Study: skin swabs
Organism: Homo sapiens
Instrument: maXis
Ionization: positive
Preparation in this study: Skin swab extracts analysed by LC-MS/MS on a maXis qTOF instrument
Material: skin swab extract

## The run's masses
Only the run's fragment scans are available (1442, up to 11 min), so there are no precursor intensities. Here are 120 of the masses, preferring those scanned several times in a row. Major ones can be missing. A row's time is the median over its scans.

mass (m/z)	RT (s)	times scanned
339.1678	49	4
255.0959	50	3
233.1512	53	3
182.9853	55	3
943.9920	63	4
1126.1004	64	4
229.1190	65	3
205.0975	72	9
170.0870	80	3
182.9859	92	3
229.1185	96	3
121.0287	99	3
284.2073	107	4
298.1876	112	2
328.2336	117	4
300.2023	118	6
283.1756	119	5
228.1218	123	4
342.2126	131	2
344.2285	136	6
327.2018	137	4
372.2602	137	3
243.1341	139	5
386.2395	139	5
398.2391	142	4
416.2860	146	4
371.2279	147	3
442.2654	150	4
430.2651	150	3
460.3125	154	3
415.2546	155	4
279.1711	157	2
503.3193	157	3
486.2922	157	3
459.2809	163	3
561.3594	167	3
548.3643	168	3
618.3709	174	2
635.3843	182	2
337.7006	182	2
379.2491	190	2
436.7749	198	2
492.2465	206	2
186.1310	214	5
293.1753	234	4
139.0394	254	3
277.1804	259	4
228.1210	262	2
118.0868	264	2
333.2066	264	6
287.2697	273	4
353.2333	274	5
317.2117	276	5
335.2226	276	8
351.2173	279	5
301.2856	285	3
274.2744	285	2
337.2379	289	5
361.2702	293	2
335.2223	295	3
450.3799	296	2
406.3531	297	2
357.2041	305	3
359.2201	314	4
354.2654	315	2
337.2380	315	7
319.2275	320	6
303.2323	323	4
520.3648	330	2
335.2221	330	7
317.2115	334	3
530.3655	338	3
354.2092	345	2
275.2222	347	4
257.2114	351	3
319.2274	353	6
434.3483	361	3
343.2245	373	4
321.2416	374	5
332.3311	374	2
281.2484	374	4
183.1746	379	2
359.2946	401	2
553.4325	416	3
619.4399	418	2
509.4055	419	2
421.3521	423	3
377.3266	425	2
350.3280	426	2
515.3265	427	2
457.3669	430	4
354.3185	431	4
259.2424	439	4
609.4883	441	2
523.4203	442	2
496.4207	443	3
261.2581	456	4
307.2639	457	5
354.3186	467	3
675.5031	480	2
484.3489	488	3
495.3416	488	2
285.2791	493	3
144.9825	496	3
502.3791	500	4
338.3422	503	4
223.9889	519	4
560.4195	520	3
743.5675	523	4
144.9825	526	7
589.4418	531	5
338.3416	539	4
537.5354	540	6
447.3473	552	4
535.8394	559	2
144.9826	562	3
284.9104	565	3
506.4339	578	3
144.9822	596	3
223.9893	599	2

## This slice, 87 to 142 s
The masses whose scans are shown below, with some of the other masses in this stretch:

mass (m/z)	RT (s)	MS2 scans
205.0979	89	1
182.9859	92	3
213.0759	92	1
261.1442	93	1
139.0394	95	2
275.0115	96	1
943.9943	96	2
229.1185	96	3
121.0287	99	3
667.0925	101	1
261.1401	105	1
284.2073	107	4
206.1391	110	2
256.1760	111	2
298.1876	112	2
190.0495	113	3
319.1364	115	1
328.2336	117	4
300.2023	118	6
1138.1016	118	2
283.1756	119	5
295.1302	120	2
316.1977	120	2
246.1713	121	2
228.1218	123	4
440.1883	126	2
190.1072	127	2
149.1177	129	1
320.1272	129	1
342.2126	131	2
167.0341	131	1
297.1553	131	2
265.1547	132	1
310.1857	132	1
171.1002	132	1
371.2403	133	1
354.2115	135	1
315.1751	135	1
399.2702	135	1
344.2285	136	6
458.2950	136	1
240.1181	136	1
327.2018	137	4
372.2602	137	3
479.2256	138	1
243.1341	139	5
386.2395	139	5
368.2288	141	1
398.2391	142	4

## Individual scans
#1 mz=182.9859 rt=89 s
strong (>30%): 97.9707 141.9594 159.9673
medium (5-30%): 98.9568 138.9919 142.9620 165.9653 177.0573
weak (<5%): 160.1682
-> Likely inorganic or metal-containing ion.

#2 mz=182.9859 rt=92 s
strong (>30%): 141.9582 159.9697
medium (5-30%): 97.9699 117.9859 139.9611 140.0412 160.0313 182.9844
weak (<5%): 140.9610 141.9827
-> Likely inorganic or metal-containing ion. This scan alone may not settle the call.

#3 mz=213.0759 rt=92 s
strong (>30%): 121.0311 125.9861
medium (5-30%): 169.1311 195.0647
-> Neutral losses: H2O to 195.0647. Best ion formula, uncertain: C10H13O5+. Some main peaks are unassigned, so the spectrum may be mixed.

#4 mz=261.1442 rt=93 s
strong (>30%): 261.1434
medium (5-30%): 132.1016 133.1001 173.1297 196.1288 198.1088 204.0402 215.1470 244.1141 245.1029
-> Neutral losses: C5H7NO3 to 132.1016. Assigned ions: 173.1297 C8H17N2O2+, 133.1001 C10H13+, 132.1016 C6H14NO2+. [M+H]+ of C11H20N2O5; a weak lead is gamma-Glutamylleucine, CC(C)CC(NC(=O)CCC(N)C(=O)O)C(=O)O or something close to it.

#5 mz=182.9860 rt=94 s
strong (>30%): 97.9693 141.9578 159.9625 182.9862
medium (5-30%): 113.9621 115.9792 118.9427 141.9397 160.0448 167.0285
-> Likely inorganic or metal-containing ion. This scan alone may not settle the call.

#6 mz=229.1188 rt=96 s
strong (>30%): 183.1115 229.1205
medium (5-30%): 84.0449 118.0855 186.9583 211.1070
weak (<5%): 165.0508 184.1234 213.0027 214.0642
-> Neutral losses: H2O to 211.1070, CH2O2 to 183.1115. [M+H]+ of C10H16N2O4; a weak lead is Pyroglutamylvaline, CC(C)C(NC(=O)C1CCC(=O)N1)C(=O)O or something close to it. Likely class: Carboxylic acids and derivatives.

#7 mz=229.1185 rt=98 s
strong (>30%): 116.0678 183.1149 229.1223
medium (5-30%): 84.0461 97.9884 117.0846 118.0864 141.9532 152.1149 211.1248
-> Neutral losses: CH2O2 to 183.1149. Small ions: 118.0864 C5H12NO2+, 84.0461 C4H6NO+. Possible markers: 84.0461 (glutamate or glutamine fragment). No confident formula. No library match.

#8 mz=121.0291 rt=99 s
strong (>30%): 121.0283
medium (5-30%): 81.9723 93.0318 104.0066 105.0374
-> Best ion formula, uncertain: C7H5O2+. This ion alone may not settle the call.

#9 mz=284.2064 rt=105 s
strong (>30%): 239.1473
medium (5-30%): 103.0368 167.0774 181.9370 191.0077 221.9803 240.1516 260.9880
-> Neutral losses: C2H7N to 239.1473. Ion C12H30NO6+, likely [M+NH4]+ of C12H26O6; structure open. Likely class: Organooxygen compounds. This scan alone may not settle the call.
Ranked candidates for C12H26O6 [M+NH4]+: 3,6,9,12,15-Pentaoxaheptadecan-1-ol, CCOCCOCCOCCOCCOCCO, p=49% | not listed, p=51%

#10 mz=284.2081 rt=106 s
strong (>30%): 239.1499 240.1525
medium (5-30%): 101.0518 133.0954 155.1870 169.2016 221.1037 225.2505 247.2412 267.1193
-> Neutral losses: C2H7N to 239.1499. Small ions: 133.0954 C5H13N2O2+. No confident formula. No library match.

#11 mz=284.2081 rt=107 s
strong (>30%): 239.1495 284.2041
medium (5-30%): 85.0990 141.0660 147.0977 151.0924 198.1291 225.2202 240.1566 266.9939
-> Neutral losses: C2H7N to 239.1495. Ion C12H30NO6+, likely [M+NH4]+ of C12H26O6; structure open. Likely class: Organooxygen compounds. This scan alone may not settle the call.
Ranked candidates for C12H26O6 [M+NH4]+: 3,6,9,12,15-Pentaoxaheptadecan-1-ol, CCOCCOCCOCCOCCOCCO, p=44% | not listed, p=56%

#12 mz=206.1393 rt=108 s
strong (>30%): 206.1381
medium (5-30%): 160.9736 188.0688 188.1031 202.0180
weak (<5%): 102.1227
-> Composition C9H20NO4+; not identified further. This scan alone may not settle the call.

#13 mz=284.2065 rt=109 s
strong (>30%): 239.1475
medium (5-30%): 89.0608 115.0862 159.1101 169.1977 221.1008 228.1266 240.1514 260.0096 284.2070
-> Neutral losses: C2H7N to 239.1475. Ion C12H30NO6+, likely [M+NH4]+ of C12H26O6; structure open. Likely class: Organooxygen compounds. This scan alone may not settle the call.
Ranked candidates for C12H26O6 [M+NH4]+: 3,6,9,12,15-Pentaoxaheptadecan-1-ol, CCOCCOCCOCCOCCOCCO, p=49% | not listed, p=51%

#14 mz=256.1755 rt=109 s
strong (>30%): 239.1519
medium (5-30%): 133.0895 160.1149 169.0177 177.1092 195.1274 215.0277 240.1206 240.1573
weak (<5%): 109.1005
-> Best ion formula, uncertain: C10H26NO6+. This scan alone may not settle the call.

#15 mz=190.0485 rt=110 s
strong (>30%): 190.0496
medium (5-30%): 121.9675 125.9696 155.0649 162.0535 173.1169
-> Neutral losses: CO to 162.0535. Best ion formula, uncertain: C10H8NO3+. This scan alone may not settle the call.

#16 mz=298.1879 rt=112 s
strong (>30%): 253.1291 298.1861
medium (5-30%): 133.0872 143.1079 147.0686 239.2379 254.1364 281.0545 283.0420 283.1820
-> Neutral losses: C2H7N to 253.1291. No confident formula. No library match.

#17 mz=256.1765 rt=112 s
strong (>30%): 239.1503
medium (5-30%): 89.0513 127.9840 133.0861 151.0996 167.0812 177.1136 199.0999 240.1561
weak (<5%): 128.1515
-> Neutral losses: NH3 to 239.1503. [M+NH4]+ of C10H22O6, probably pentaethylene glycol, OCCOCCOCCOCCOCCO.
Ranked candidates for C10H22O6 [M+NH4]+: pentaethylene glycol, OCCOCCOCCOCCOCCO, p=88% | not listed, p=12%

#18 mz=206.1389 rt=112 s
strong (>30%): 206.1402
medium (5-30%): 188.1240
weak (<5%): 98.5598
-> Composition C9H20NO4+; not identified further. This scan alone may not settle the call.

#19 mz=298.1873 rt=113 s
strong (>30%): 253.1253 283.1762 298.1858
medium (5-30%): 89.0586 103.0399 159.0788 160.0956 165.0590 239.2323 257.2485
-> Small ions: 89.0586 C4H9O2+. Candidate ion formulas, none certain: C12H28NO7+ 0.13. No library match.

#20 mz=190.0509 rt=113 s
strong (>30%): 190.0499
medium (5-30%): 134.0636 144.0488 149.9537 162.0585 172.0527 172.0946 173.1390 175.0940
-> Composition C10H8NO3+; not identified further. This scan alone may not settle the call.

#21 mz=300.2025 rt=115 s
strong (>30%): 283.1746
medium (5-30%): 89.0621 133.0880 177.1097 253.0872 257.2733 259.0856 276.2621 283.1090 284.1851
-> Neutral losses: NH3 to 283.1746. Best ion formula, uncertain: C12H30NO7+. This ion alone may not settle the call.

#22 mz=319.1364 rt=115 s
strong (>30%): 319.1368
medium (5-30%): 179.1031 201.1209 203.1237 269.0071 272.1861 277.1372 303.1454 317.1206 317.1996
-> Best ion formula, uncertain: C12H24NaO8+. This ion alone may not settle the call.

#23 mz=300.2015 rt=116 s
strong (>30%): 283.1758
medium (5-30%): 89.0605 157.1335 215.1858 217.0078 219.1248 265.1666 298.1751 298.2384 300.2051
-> Neutral losses: NH3 to 283.1758. Best ion formula, uncertain: C12H30NO7+. This ion alone may not settle the call.

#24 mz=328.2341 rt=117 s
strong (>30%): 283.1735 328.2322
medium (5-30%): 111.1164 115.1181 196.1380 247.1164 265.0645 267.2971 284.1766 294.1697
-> Best ion formula, uncertain: C14H34NO7+. This scan alone may not settle the call.
Ranked candidates for C14H30O7 [M+NH4]+: CCOCCOCCOCCOCCOCCOCCO, p=38% | not listed, p=62%

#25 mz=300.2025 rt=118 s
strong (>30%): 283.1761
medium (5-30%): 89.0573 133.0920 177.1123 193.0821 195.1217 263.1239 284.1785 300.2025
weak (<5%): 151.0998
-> Neutral losses: NH3 to 283.1761. Best ion formula, uncertain: C12H30NO7+. This ion alone may not settle the call.

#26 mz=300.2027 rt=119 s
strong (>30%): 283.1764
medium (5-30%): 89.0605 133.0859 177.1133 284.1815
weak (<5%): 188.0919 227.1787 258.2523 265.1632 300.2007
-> Neutral losses: NH3 to 283.1764. Best ion formula, uncertain: C12H30NO7+. This ion alone may not settle the call.

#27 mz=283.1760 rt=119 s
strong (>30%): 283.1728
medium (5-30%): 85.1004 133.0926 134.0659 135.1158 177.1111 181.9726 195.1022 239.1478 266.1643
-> Tentatively Hexaethylene glycol, OCCOCCOCCOCCOCCOCCO (C12H26O7, [M+H]+). This scan alone may not settle the call.
Ranked candidates for C12H26O7 [M+H]+: Hexaethylene glycol, OCCOCCOCCOCCOCCOCCO, p=51% | not listed, p=49%

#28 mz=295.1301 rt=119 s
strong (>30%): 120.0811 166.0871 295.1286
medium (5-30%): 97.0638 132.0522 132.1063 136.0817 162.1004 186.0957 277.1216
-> Neutral losses: H2O to 277.1216, C5H7NO3 to 166.0871. Peaks explained: 166.0871 C9H12NO2+, 120.0811 C8H10N+, 97.0638 C6H9O+. [M+H]+ of C14H18N2O5, probably Glutamylphenylalanine, NC(CCC(=O)NC(Cc1ccccc1)C(=O)O)C(=O)O. Likely class: Carboxylic acids and derivatives.
Ranked candidates for C14H18N2O5 [M+H]+: Glutamylphenylalanine, NC(CCC(=O)NC(Cc1ccccc1)C(=O)O)C(=O)O, p=84% | not listed, p=16%

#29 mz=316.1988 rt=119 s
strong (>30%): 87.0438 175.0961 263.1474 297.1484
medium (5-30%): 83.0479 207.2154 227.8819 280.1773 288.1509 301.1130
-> Neutral losses: 2 H2O to 280.1773. Small ions: 87.0438 C4H7O2+. No confident formula. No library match.

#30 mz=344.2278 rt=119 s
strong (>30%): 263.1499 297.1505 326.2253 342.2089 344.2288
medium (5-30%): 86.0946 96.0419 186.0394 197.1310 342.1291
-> Best ion formula, uncertain: C14H34NO8+. This scan alone may not settle the call.

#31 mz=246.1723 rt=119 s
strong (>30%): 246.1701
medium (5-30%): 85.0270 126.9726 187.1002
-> Neutral losses: C3H9N to 187.1002. Best ion formula, uncertain: C12H24NO4+. This scan alone may not settle the call.

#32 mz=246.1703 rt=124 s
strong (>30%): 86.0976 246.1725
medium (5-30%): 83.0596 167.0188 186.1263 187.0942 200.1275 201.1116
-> Neutral losses: C2H7N to 201.1116, C2H6O to 200.1275. Best ion formula, uncertain: C12H24NO4+. This scan alone may not settle the call.

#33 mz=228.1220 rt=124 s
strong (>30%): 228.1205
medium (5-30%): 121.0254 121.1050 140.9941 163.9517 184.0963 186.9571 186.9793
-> Best ion formula, uncertain: C11H18NO4+. This scan alone may not settle the call.

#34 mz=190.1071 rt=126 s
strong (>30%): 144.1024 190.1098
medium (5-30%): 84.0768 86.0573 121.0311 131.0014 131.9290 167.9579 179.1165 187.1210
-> Neutral losses: CH2O2 to 144.1024. Candidate ion formulas, none certain: C8H16NO4+ 0.54. Top candidate: [M+H]+ of C8H15NO4. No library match.

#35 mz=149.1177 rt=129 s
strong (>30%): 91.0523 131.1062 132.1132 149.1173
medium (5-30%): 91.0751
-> Neutral losses: H2O to 131.1062. Ion C7H17O3+, likely [M+H]+ of C7H16O3; structure open. This scan alone may not settle the call.

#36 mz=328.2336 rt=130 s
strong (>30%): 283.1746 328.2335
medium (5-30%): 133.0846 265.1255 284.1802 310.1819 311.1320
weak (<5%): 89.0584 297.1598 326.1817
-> Neutral losses: C2H7N to 283.1746. Tentatively CCOCCOCCOCCOCCOCCOCCO (C14H30O7, [M+NH4]+). Likely class: Organooxygen compounds. This scan alone may not settle the call.
Ranked candidates for C14H30O7 [M+NH4]+: CCOCCOCCOCCOCCOCCOCCO, p=57% | not listed, p=43%

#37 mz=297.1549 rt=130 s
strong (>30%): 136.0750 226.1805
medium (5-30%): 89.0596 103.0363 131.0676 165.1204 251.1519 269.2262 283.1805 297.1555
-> Neutral losses: CH2O2 to 251.1519. Small ions: 89.0596 C4H9O2+. No confident formula. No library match.

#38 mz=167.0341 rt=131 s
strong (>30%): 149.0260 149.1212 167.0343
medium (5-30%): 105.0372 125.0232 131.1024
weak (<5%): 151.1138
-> Neutral losses: C2H2O to 125.0232. Best ion formula, uncertain: C8H7O4+. This scan alone may not settle the call.

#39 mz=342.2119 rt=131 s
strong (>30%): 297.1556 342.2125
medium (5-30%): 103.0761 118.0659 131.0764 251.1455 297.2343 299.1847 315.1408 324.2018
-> Neutral losses: H2O to 324.2018, C2H7N to 297.1556. No confident formula. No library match.

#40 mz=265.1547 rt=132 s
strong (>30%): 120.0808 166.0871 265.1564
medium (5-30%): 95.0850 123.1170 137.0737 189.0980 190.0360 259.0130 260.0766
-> Ion C14H21N2O3+, likely [M+H]+ of C14H20N2O3; structure open. This scan alone may not settle the call.
Ranked candidates for C14H20N2O3 [M+H]+: Phenylalanylvaline, CC(C)C(NC(=O)C(N)Cc1ccccc1)C(=O)O, p=31% | not listed, p=69%

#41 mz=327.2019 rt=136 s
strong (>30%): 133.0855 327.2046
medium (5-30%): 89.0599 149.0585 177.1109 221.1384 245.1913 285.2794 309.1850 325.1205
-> Peaks explained: 221.1384 C10H21O5+, 177.1109 C8H17O4+, 133.0855 C6H13O3+, 89.0599 C4H9O2+. C14H30O8, seen as [M+H]+; assigned to heptaethylene glycol, OCCOCCOCCOCCOCCOCCOCCO. Likely class: Organooxygen compounds.
Ranked candidates for C14H30O8 [M+H]+: heptaethylene glycol, OCCOCCOCCOCCOCCOCCOCCO, p=95% | not listed, p=5%

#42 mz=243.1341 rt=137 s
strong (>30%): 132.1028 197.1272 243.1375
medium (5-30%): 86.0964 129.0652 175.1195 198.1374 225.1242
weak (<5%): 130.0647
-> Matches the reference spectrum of PyroglutamylIsoleucine. Formula C11H18N2O4, ion [M+H]+, structure CCC(C)C(NC(=O)C1CCC(=O)N1)C(=O)O. Isomers are not excluded. Compound class: Carboxylic acids and derivatives.

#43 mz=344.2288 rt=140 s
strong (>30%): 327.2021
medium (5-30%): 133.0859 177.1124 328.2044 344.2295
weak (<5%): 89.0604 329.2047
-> Appears at about the same time as scan 41, and together they fit one molecule, C14H30O8, as [M+H]+ there and [M+NH4]+ here. C14H30O8, seen as [M+NH4]+; assigned to heptaethylene glycol, OCCOCCOCCOCCOCCOCCOCCO. Likely class: Organooxygen compounds.
Ranked candidates for C14H30O8 [M+NH4]+: heptaethylene glycol, OCCOCCOCCOCCOCCOCCOCCO, p=97% | not listed, p=3%

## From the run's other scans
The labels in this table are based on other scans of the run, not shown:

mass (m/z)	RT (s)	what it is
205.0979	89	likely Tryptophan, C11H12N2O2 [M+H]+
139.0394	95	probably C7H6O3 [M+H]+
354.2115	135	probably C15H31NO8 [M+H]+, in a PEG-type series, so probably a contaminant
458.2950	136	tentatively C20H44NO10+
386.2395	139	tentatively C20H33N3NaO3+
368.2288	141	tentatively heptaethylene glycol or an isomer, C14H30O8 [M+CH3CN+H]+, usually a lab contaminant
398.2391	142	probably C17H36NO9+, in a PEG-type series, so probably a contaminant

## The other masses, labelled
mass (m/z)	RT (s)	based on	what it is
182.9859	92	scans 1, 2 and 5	probably an inorganic or metal-containing ion
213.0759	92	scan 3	tentatively C10H13O5+ (the spectrum may be mixed)
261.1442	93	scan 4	tentatively gamma-Glutamylleucine or an isomer, C11H20N2O5 [M+H]+
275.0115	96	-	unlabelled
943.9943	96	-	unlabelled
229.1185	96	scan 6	tentatively Pyroglutamylvaline or an isomer, C10H16N2O4 [M+H]+
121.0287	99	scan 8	tentatively C7H5O2+
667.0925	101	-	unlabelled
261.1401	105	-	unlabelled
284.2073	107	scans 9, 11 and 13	probably C12H26O6 [M+NH4]+, in a PEG-type series, so probably a contaminant
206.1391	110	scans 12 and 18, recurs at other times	probably C9H20NO4+ (perhaps background, or a peak's tail)
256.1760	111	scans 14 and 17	likely pentaethylene glycol, C10H22O6 [M+NH4]+, usually a lab contaminant
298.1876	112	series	likely a PEG-type polymer or detergent, in a series 44.026 Da apart in neutral mass
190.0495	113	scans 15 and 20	tentatively C10H8NO3+
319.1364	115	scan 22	tentatively C12H24NaO8+
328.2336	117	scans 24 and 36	tentatively CCOCCOCCOCCOCCOCCOCCO, C14H30O7 [M+NH4]+, usually a lab contaminant
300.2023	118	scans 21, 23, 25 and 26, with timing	probably [M+NH4]+ of the molecule that gives 283.1756 (tentatively Hexaethylene glycol), usually a lab contaminant
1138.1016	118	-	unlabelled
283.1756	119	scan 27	tentatively Hexaethylene glycol, C12H26O7 [M+H]+, usually a lab contaminant
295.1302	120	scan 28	likely Glutamylphenylalanine, C14H18N2O5 [M+H]+
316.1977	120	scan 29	unlabelled
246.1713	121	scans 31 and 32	tentatively C12H24NO4+
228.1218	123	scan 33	tentatively C11H18NO4+
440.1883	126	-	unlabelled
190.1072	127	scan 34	unlabelled
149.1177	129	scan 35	probably C7H16O3 [M+H]+
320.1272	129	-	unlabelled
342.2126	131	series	likely a PEG-type polymer or detergent, in a series 44.026 Da apart in neutral mass
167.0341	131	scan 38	tentatively C8H7O4+
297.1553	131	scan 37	unlabelled
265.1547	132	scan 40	probably C14H20N2O3 [M+H]+
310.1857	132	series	likely a PEG-type polymer or detergent, in a series 44.026 Da apart in neutral mass
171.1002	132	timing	probably [M+Na]+ of the molecule that gives 149.1177 (C7H16O3)
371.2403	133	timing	probably [M+NH4]+ of the molecule that gives 354.2115 (C15H31NO8), in a PEG-type series, so probably a contaminant
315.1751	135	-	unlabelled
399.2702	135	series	likely a PEG-type polymer or detergent, in a series 44.026 Da apart in neutral mass
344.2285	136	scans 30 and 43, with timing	probably [M+NH4]+ of the molecule that gives 327.2018 (heptaethylene glycol), usually a lab contaminant
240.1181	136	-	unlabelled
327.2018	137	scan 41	heptaethylene glycol, C14H30O8 [M+H]+, usually a lab contaminant
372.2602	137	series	likely a PEG-type polymer or detergent, in a series 44.026 Da apart in neutral mass
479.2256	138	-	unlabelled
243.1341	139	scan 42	putatively PyroglutamylIsoleucine or an isomer, C11H18N2O4 [M+H]+

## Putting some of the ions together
- At 119 s, 2 masses probably come from one molecule, tentatively Hexaethylene glycol (C12H26O7), usually a lab contaminant: 283.1756 [M+H]+ and 300.2023 [M+NH4]+.
- At 129 s, 2 masses probably come from one molecule, C7H16O3: 149.1177 [M+H]+ and 171.1002 [M+Na]+.
- At 135 s, 2 masses probably come from one molecule, C15H31NO8, in a PEG-type series, so probably a contaminant: 354.2115 [M+H]+ and 371.2403 [M+NH4]+.
- At 137 s, 2 masses probably come from one molecule, heptaethylene glycol (C14H30O8), usually a lab contaminant: 327.2018 [M+H]+ and 344.2285 [M+NH4]+.